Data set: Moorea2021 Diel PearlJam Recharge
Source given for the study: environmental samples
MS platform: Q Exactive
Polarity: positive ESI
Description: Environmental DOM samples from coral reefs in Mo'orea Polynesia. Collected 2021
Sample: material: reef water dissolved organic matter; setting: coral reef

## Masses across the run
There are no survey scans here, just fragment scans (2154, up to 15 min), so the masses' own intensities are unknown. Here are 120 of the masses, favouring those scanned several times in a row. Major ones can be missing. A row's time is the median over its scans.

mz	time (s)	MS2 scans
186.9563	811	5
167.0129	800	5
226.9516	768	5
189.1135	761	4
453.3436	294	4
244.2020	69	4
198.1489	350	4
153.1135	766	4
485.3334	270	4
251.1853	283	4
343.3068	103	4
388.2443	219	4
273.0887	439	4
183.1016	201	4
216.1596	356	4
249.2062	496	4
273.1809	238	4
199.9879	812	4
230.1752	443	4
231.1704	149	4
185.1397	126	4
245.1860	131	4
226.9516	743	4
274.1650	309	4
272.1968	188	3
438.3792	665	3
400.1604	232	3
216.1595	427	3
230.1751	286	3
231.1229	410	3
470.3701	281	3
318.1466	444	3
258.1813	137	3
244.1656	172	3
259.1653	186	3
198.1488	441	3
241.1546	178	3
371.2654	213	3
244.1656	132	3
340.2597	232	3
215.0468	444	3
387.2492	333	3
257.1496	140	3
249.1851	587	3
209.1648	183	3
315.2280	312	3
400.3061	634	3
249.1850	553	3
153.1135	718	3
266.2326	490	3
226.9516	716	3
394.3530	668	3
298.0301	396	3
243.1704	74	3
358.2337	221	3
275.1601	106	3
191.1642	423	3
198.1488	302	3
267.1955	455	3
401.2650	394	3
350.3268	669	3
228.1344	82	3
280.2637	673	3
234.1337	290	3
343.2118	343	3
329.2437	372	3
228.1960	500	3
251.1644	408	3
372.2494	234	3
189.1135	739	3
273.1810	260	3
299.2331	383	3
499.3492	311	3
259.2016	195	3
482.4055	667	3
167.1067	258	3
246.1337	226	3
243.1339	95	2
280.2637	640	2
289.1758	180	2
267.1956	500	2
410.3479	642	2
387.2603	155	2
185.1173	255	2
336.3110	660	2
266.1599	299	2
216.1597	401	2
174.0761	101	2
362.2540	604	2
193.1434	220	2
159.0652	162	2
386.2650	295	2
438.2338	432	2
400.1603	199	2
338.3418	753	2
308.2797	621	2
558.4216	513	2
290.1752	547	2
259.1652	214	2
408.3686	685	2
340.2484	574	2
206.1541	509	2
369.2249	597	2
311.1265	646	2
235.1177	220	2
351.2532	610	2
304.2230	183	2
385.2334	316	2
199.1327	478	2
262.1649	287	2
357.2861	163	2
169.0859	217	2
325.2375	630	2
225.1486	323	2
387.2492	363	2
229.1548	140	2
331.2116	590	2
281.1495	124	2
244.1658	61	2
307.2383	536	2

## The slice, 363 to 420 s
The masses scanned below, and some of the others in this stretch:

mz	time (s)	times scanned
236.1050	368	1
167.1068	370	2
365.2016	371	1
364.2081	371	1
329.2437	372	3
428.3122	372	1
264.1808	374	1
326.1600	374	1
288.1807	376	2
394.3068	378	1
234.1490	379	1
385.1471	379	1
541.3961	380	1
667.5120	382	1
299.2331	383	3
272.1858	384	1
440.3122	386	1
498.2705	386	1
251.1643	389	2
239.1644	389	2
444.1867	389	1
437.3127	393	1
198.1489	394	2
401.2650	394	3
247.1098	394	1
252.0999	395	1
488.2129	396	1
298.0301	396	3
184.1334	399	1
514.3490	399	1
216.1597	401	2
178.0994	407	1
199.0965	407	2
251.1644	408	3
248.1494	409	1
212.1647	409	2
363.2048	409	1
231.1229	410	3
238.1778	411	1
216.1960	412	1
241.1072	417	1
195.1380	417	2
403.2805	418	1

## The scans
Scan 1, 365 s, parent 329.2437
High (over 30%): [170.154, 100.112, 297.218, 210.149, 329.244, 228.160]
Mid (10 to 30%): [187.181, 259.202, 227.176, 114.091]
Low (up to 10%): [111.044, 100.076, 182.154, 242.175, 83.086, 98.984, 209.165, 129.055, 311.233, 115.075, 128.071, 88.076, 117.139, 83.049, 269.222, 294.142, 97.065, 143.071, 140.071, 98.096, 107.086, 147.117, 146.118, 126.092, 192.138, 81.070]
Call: Ion C17H33N2O4+, likely [M+H]+ of C17H32N2O4; structure open. Class: Fatty Acyls.
Peak formulas, by exact mass: 329.244 = precursor | 297.218 = C16H29N2O3+ | 259.202 = C13H27N2O3+ | 242.175 = C13H24NO3+ | 228.160 = C12H22NO3+ | 227.176 = C12H23N2O2+ | 210.149 = C12H20NO2+ | 187.181 = C10H23N2O+ | 182.154 = C11H20NO+ | 170.154 = C10H20NO+ | 114.091 = C6H12NO+ | 111.044 = C6H7O2+ | 100.112 = C6H14N+ | 100.076 = C5H10NO+ | 83.086 = C6H11+

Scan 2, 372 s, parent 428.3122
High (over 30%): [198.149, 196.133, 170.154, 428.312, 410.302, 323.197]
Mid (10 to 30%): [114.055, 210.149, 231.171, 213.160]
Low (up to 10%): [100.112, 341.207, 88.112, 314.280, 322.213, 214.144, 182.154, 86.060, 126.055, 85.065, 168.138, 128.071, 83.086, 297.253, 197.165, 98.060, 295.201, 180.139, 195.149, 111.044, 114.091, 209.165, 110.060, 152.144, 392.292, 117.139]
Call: Ion C22H42N3O5+, likely [M+H]+ of C22H41N3O5; structure open. Class: Fatty Acyls.
Peak formulas, by exact mass: 428.312 = precursor | 410.302 = C22H40N3O4+ | 341.207 = C17H29N2O5+ | 314.280 = C17H36N3O2+ | 231.171 = C11H23N2O3+ | 214.144 = C11H20NO3+ | 213.160 = C11H21N2O2+ | 210.149 = C12H20NO2+ | 198.149 = C11H20NO2+ | 196.133 = C11H18NO2+ | 182.154 = C11H20NO+ | 170.154 = C10H20NO+ | 126.055 = C6H8NO2+ | 114.055 = C5H8NO2+ | 100.112 = C6H14N+ | 88.112 = C5H14N+ | 86.060 = C4H8NO+

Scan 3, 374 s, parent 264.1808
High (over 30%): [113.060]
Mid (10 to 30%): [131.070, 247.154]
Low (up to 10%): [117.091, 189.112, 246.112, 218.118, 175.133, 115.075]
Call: Ion C12H26NO5+, likely [M+NH4]+ of C12H22O5; structure open.
Peak formulas, by exact mass: 247.154 = C12H23O5+ | 131.070 = C6H11O3+ | 117.091 = C6H13O2+ | 113.060 = C6H9O2+

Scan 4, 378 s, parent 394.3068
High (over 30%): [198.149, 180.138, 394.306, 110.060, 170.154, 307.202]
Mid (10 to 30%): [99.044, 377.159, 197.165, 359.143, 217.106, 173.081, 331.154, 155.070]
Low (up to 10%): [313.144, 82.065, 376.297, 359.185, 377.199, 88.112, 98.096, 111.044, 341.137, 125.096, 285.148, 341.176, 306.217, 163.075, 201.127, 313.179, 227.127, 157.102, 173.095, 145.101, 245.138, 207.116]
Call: Composition C22H40N3O3+; not identified further.
Peak formulas, by exact mass: 394.306 = precursor | 376.297 = C22H38N3O2+ | 307.202 = C17H27N2O3+ | 306.217 = C17H28N3O2+ | 201.127 = C14H17O+ | 198.149 = C11H20NO2+ | 197.165 = C11H21N2O+ | 180.138 = C11H18NO+ | 170.154 = C10H20NO+ | 163.075 = C10H11O2+ | 155.070 = C8H11O3+ | 125.096 = C8H13O+ | 111.044 = C6H7O2+ | 110.060 = C6H8NO+ | 99.044 = C5H7O2+ | 98.096 = C6H12N+ | 88.112 = C5H14N+ | 82.065 = C5H8N+

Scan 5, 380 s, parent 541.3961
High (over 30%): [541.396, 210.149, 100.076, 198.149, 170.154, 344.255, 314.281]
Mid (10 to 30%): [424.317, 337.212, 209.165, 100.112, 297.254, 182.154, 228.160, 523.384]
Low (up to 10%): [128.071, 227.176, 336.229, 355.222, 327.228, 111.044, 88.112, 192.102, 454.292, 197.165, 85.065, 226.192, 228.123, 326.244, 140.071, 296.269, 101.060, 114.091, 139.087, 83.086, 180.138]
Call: Ion C28H53N4O6+, likely [M+H]+ of C28H52N4O6; structure open.
Peak formulas, by exact mass: 541.396 = precursor | 523.384 = C28H51N4O5+ | 454.292 = C23H40N3O6+ | 424.317 = C23H42N3O4+ | 355.222 = C18H31N2O5+ | 344.255 = C17H34N3O4+ | 337.212 = C18H29N2O4+ | 336.229 = C18H30N3O3+ | 327.228 = C17H31N2O4+ | 314.281 = C17H36N3O2+ | 297.254 = C17H33N2O2+ | 228.160 = C12H22NO3+ | 227.176 = C12H23N2O2+ | 226.192 = C12H24N3O+ | 210.149 = C12H20NO2+ | 209.165 = C12H21N2O+ | 198.149 = C11H20NO2+ | 197.165 = C11H21N2O+ | 192.102 = C11H14NO2+ | 182.154 = C11H20NO+ | 170.154 = C10H20NO+ | 128.071 = C6H10NO2+ | 111.044 = C6H7O2+ | 100.112 = C6H14N+ | 100.076 = C5H10NO+ | 88.112 = C5H14N+ | 85.065 = C5H9O+

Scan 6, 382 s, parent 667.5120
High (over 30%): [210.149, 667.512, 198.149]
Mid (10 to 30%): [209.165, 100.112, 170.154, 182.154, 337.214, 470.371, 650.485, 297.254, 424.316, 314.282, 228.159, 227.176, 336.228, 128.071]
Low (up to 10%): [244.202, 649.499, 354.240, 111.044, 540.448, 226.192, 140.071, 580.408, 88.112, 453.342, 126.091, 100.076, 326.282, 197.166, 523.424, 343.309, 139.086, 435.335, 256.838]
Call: Ion C35H67N6O6+, likely [M+H]+ of C35H66N6O6; structure open.
Peak formulas, by exact mass: 667.512 = precursor | 650.485 = C35H64N5O6+ | 580.408 = C30H54N5O6+ | 540.448 = C29H58N5O4+ | 470.371 = C24H48N5O4+ | 424.316 = C23H42N3O4+ | 337.214 = C19H25N6+ | 336.228 = C18H30N3O3+ | 297.254 = C17H33N2O2+ | 244.202 = C12H26N3O2+ | 228.159 = C12H22NO3+ | 227.176 = C12H23N2O2+ | 226.192 = C12H24N3O+ | 210.149 = C12H20NO2+ | 209.165 = C12H21N2O+ | 198.149 = C11H20NO2+ | 182.154 = C11H20NO+ | 170.154 = C10H20NO+ | 140.071 = C7H10NO2+ | 128.071 = C6H10NO2+ | 126.091 = C7H12NO+ | 111.044 = C6H7O2+ | 100.112 = C6H14N+ | 100.076 = C5H10NO+ | 88.112 = C5H14N+

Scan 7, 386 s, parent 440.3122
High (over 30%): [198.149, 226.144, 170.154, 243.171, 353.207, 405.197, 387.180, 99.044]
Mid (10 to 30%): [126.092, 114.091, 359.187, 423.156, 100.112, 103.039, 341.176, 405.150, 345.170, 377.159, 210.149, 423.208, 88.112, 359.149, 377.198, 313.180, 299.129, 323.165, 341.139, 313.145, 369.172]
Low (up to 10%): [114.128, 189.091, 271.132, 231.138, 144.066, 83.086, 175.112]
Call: Tentative formulas, best first: C23H42N3O5+ 0.89. If right, neutral C23H41N3O5, [M+H]+. Assuming C23H42N3O5+: fragment formulas: 353.207 C18H29N2O5+, 243.171 C12H23N2O3+, 231.138 C15H19O2+, 226.144 C12H20NO3+, 210.149 C12H20NO2+, 198.149 C11H20NO2+, 189.091 C12H13O2+, 175.112 C12H15O+, 170.154 C10H20NO+, 144.066 C6H10NO3+, 126.092 C7H12NO+, 114.128 C7H16N+, 114.091 C6H12NO+, 103.039 C4H7O3+, 100.112 C6H14N+, 99.044 C5H7O2+, 88.112 C5H14N+, 83.086 C6H11+.

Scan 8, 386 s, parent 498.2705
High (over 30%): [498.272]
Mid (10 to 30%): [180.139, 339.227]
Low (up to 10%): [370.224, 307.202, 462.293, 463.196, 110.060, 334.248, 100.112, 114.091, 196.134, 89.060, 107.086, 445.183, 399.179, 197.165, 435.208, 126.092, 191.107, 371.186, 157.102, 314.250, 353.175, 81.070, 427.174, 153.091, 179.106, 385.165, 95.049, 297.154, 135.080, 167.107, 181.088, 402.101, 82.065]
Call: Losses from the precursor: HCl to 462.293. By mass alone: 167.107 C10H15O2+, 153.091 C9H13O2+, 135.080 C9H11O+, 126.092 C7H12NO+, 114.091 C6H12NO+, 110.060 C6H8NO+, 107.086 C8H11+, 100.112 C6H14N+, 95.049 C6H7O+, 89.060 C4H9O2+, 82.065 C5H8N+, 81.070 C6H9+. Possible markers: 89.060 (polyethylene glycol unit).

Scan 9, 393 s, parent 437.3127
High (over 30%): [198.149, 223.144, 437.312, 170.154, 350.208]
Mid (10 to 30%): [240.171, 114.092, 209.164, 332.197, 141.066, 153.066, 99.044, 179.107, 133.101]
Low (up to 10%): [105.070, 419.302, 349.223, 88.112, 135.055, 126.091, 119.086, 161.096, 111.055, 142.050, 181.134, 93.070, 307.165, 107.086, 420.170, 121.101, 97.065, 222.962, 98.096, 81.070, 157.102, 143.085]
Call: Ion C23H41N4O4+, likely [M+H]+ of C23H40N4O4; structure open.
Peak formulas, by exact mass: 437.312 = precursor | 419.302 = C23H39N4O3+ | 350.208 = C18H28N3O4+ | 349.223 = C18H29N4O3+ | 307.165 = C16H23N2O4+ | 240.171 = C12H22N3O2+ | 223.144 = C12H19N2O2+ | 209.164 = C12H21N2O+ | 198.149 = C11H20NO2+ | 181.134 = C10H17N2O+ | 179.107 = C11H15O2+ | 170.154 = C10H20NO+ | 161.096 = C11H13O+ | 157.102 = C12H13+ | 153.066 = C7H9N2O2+ | 143.085 = C11H11+ | 142.050 = C6H8NO3+ | 141.066 = C6H9N2O2+ | 135.055 = C7H7N2O+ | 133.101 = C10H13+ | 126.091 = C7H12NO+ | 121.101 = C9H13+ | 119.086 = C9H11+ | 114.092 = C6H12NO+ | 111.055 = C5H7N2O+ | 107.086 = C8H11+ | 105.070 = C8H9+ | 99.044 = C5H7O2+ | 98.096 = C6H12N+ | 97.065 = C6H9O+ | 93.070 = C7H9+ | 88.112 = C5H14N+ | 81.070 = C6H9+

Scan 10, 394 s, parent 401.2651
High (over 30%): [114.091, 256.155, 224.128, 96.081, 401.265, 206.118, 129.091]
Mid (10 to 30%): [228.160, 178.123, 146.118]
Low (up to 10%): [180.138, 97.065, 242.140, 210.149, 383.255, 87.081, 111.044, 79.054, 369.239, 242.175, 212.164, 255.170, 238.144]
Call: Composition C20H37N2O6+; not identified further. Class: Fatty Acyls.
Peak formulas, by exact mass: 401.265 = precursor | 256.155 = C13H22NO4+ | 228.160 = C12H22NO3+ | 224.128 = C12H18NO3+ | 206.118 = C12H16NO2+ | 180.138 = C11H18NO+ | 178.123 = C11H16NO+ | 146.118 = C7H16NO2+ | 129.091 = C7H13O2+ | 114.091 = C6H12NO+ | 97.065 = C6H9O+ | 96.081 = C6H10N+

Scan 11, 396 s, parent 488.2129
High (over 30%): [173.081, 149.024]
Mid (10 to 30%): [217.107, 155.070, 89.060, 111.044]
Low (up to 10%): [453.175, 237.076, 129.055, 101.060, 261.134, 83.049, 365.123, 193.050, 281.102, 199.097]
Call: Ion C22H34NO11+, likely [M+NH4]+ of C22H30O11; structure open. Class: Carboxylic acids and derivatives.
Peak formulas, by exact mass: 453.175 = C22H29O10+ | 237.076 = C12H13O5+ | 217.107 = C10H17O5+ | 173.081 = C8H13O4+ | 155.070 = C8H11O3+ | 149.024 = C8H5O3+ | 129.055 = C6H9O3+ | 111.044 = C6H7O2+ | 89.060 = C4H9O2+

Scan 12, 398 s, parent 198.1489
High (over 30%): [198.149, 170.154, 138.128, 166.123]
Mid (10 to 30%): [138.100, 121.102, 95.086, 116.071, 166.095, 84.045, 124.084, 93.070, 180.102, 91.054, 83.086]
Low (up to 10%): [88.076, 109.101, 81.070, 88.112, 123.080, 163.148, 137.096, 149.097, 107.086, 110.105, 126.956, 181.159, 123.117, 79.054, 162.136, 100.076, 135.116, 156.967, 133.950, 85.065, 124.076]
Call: Composition C11H20NO2+; not identified further.
Peak formulas, by exact mass: 198.149 = precursor | 170.154 = C10H20NO+ | 166.123 = C10H16NO+ | 149.097 = C10H13O+ | 138.128 = C9H16N+ | 137.096 = C9H13O+ | 135.116 = C10H15+ | 124.076 = C7H10NO+ | 123.117 = C9H15+ | 123.080 = C8H11O+ | 121.102 = C9H13+ | 116.071 = C5H10NO2+ | 109.101 = C8H13+ | 107.086 = C8H11+ | 100.076 = C5H10NO+ | 95.086 = C7H11+ | 93.070 = C7H9+ | 91.054 = C7H7+ | 88.112 = C5H14N+ | 88.076 = C4H10NO+ | 85.065 = C5H9O+ | 84.045 = C4H6NO+ | 83.086 = C6H11+ | 81.070 = C6H9+ | 79.054 = C6H7+

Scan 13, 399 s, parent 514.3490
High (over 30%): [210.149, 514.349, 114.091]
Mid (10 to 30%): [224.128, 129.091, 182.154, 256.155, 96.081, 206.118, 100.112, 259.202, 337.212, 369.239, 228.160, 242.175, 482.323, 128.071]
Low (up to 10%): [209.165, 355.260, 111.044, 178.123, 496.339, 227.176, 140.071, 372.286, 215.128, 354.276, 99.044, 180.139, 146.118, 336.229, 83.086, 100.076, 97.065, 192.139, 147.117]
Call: Ion C26H48N3O7+, likely [M+H]+ of C26H47N3O7; structure open. Class: Fatty Acyls.
Peak formulas, by exact mass: 514.349 = precursor | 496.339 = C26H46N3O6+ | 482.323 = C25H44N3O6+ | 372.286 = C19H38N3O4+ | 369.239 = C19H33N2O5+ | 355.260 = C19H35N2O4+ | 337.212 = C18H29N2O4+ | 259.202 = C13H27N2O3+ | 256.155 = C13H22NO4+ | 242.175 = C13H24NO3+ | 228.160 = C12H22NO3+ | 227.176 = C12H23N2O2+ | 224.128 = C12H18NO3+ | 215.128 = C11H19O4+ | 210.149 = C12H20NO2+ | 209.165 = C12H21N2O+ | 206.118 = C12H16NO2+ | 182.154 = C11H20NO+ | 178.123 = C11H16NO+ | 140.071 = C7H10NO2+ | 129.091 = C7H13O2+ | 128.071 = C6H10NO2+ | 114.091 = C6H12NO+ | 111.044 = C6H7O2+ | 100.112 = C6H14N+ | 96.081 = C6H10N+
Ranked candidates for C26H47N3O7 [M+H]+: COC(=O)CCCCCNC(=O)CCCCCNC(=O)CCCCCNC(=O)CCCCC(=O)OC 0.46 | none of these 0.54

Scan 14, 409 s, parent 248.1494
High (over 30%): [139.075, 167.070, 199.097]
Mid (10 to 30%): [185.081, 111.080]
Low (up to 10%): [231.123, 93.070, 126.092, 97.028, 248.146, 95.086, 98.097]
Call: Ion C11H22NO5+, likely [M+NH4]+ of C11H18O5; structure open. Class: Keto acids and derivatives.
Peak formulas, by exact mass: 199.097 = C10H15O4+ | 185.081 = C9H13O4+ | 167.070 = C9H11O3+ | 139.075 = C8H11O2+ | 111.080 = C7H11O+

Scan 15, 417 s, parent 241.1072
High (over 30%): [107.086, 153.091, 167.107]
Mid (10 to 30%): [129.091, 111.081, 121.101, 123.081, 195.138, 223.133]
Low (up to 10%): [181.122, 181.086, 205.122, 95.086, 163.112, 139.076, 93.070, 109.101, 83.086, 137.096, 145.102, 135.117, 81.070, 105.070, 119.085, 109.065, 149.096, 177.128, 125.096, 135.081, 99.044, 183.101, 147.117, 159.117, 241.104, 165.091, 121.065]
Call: Ion C12H17O5+, likely [M+H]+ of C12H16O5; structure open.
Peak formulas, by exact mass: 183.101 = C10H15O3+ | 181.086 = C10H13O3+ | 167.107 = C10H15O2+ | 163.112 = C11H15O+ | 153.091 = C9H13O2+ | 149.096 = C10H13O+ | 145.102 = C11H13+ | 139.076 = C8H11O2+ | 137.096 = C9H13O+ | 135.117 = C10H15+ | 135.081 = C9H11O+ | 129.091 = C7H13O2+ | 125.096 = C8H13O+ | 123.081 = C8H11O+ | 121.101 = C9H13+ | 119.085 = C9H11+ | 111.081 = C7H11O+ | 109.101 = C8H13+ | 109.065 = C7H9O+ | 107.086 = C8H11+ | 105.070 = C8H9+ | 99.044 = C5H7O2+ | 95.086 = C7H11+ | 93.070 = C7H9+ | 83.086 = C6H11+ | 81.070 = C6H9+
Ranked candidates for C12H16O5 [M+H]+: CC(=O)OCC12COC(=O)C1(C)C1CCC2O1 0.08 | COC(=O)C12CCC(C)(C(=O)OC1=O)C2(C)C (in silico) 0.05 | none of these 0.87

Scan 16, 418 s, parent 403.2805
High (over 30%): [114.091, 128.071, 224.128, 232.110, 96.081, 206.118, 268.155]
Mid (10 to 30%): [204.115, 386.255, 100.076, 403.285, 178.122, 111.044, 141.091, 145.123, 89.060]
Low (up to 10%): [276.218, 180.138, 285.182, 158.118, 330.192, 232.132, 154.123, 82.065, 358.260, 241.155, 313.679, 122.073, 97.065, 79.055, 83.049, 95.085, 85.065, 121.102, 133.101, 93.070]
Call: Ion C20H39N2O6+, likely [M+H]+ of C20H38N2O6; structure open.
Peak formulas, by exact mass: 403.285 = precursor | 386.255 = C20H36NO6+ | 330.192 = C16H28NO6+ | 285.182 = C14H25N2O4+ | 276.218 = C14H30NO4+ | 206.118 = C12H16NO2+ | 204.115 = C13H16O2+• | 180.138 = C11H18NO+ | 178.122 = C11H16NO+ | 158.118 = C8H16NO2+ | 145.123 = C8H17O2+ | 141.091 = C8H13O2+ | 128.071 = C6H10NO2+ | 114.091 = C6H12NO+ | 111.044 = C6H7O2+ | 100.076 = C5H10NO+ | 96.081 = C6H10N+ | 89.060 = C4H9O2+

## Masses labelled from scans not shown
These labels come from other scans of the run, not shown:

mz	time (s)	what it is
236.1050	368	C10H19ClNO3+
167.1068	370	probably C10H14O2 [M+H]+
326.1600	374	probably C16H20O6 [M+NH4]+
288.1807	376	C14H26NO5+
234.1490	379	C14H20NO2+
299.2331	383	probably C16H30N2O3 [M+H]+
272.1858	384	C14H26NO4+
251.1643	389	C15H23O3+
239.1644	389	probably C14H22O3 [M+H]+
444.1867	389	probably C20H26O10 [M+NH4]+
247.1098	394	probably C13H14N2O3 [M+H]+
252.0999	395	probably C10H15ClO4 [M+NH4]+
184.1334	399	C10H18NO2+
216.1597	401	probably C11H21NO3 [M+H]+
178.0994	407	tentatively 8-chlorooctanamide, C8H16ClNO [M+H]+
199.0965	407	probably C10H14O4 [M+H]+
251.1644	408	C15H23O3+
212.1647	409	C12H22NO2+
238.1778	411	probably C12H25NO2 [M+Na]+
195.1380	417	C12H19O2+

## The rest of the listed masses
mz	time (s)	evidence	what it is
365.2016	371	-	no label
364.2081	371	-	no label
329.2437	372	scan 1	probably C17H32N2O4 [M+H]+
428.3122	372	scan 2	probably C22H41N3O5 [M+H]+
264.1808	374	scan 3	probably C12H22O5 [M+NH4]+
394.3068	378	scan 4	C22H40N3O3+
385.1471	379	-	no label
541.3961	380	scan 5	probably C28H52N4O6 [M+H]+
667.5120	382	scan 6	probably C35H66N6O6 [M+H]+
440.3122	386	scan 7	no label
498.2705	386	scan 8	no label
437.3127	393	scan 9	probably C23H40N4O4 [M+H]+
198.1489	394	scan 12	C11H20NO2+
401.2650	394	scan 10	C20H37N2O6+
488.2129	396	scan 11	probably C22H30O11 [M+NH4]+
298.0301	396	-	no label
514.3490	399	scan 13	probably C26H47N3O7 [M+H]+
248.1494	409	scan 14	probably C11H18O5 [M+NH4]+
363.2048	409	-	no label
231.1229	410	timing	probably [M+H]+ of the molecule that gives 248.1494 (C11H18O5)
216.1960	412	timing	probably [M+H]+ of the molecule that gives 238.1778 (C12H25NO2)
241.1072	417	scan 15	probably C12H16O5 [M+H]+
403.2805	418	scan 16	probably C20H38N2O6 [M+H]+

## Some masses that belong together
- At 409 s, 2 masses probably come from one molecule, C11H18O5: 248.1494 [M+NH4]+ and 231.1229 [M+H]+.
- At 411 s, 2 masses probably come from one molecule, C12H25NO2: 238.1778 [M+Na]+ and 216.1960 [M+H]+.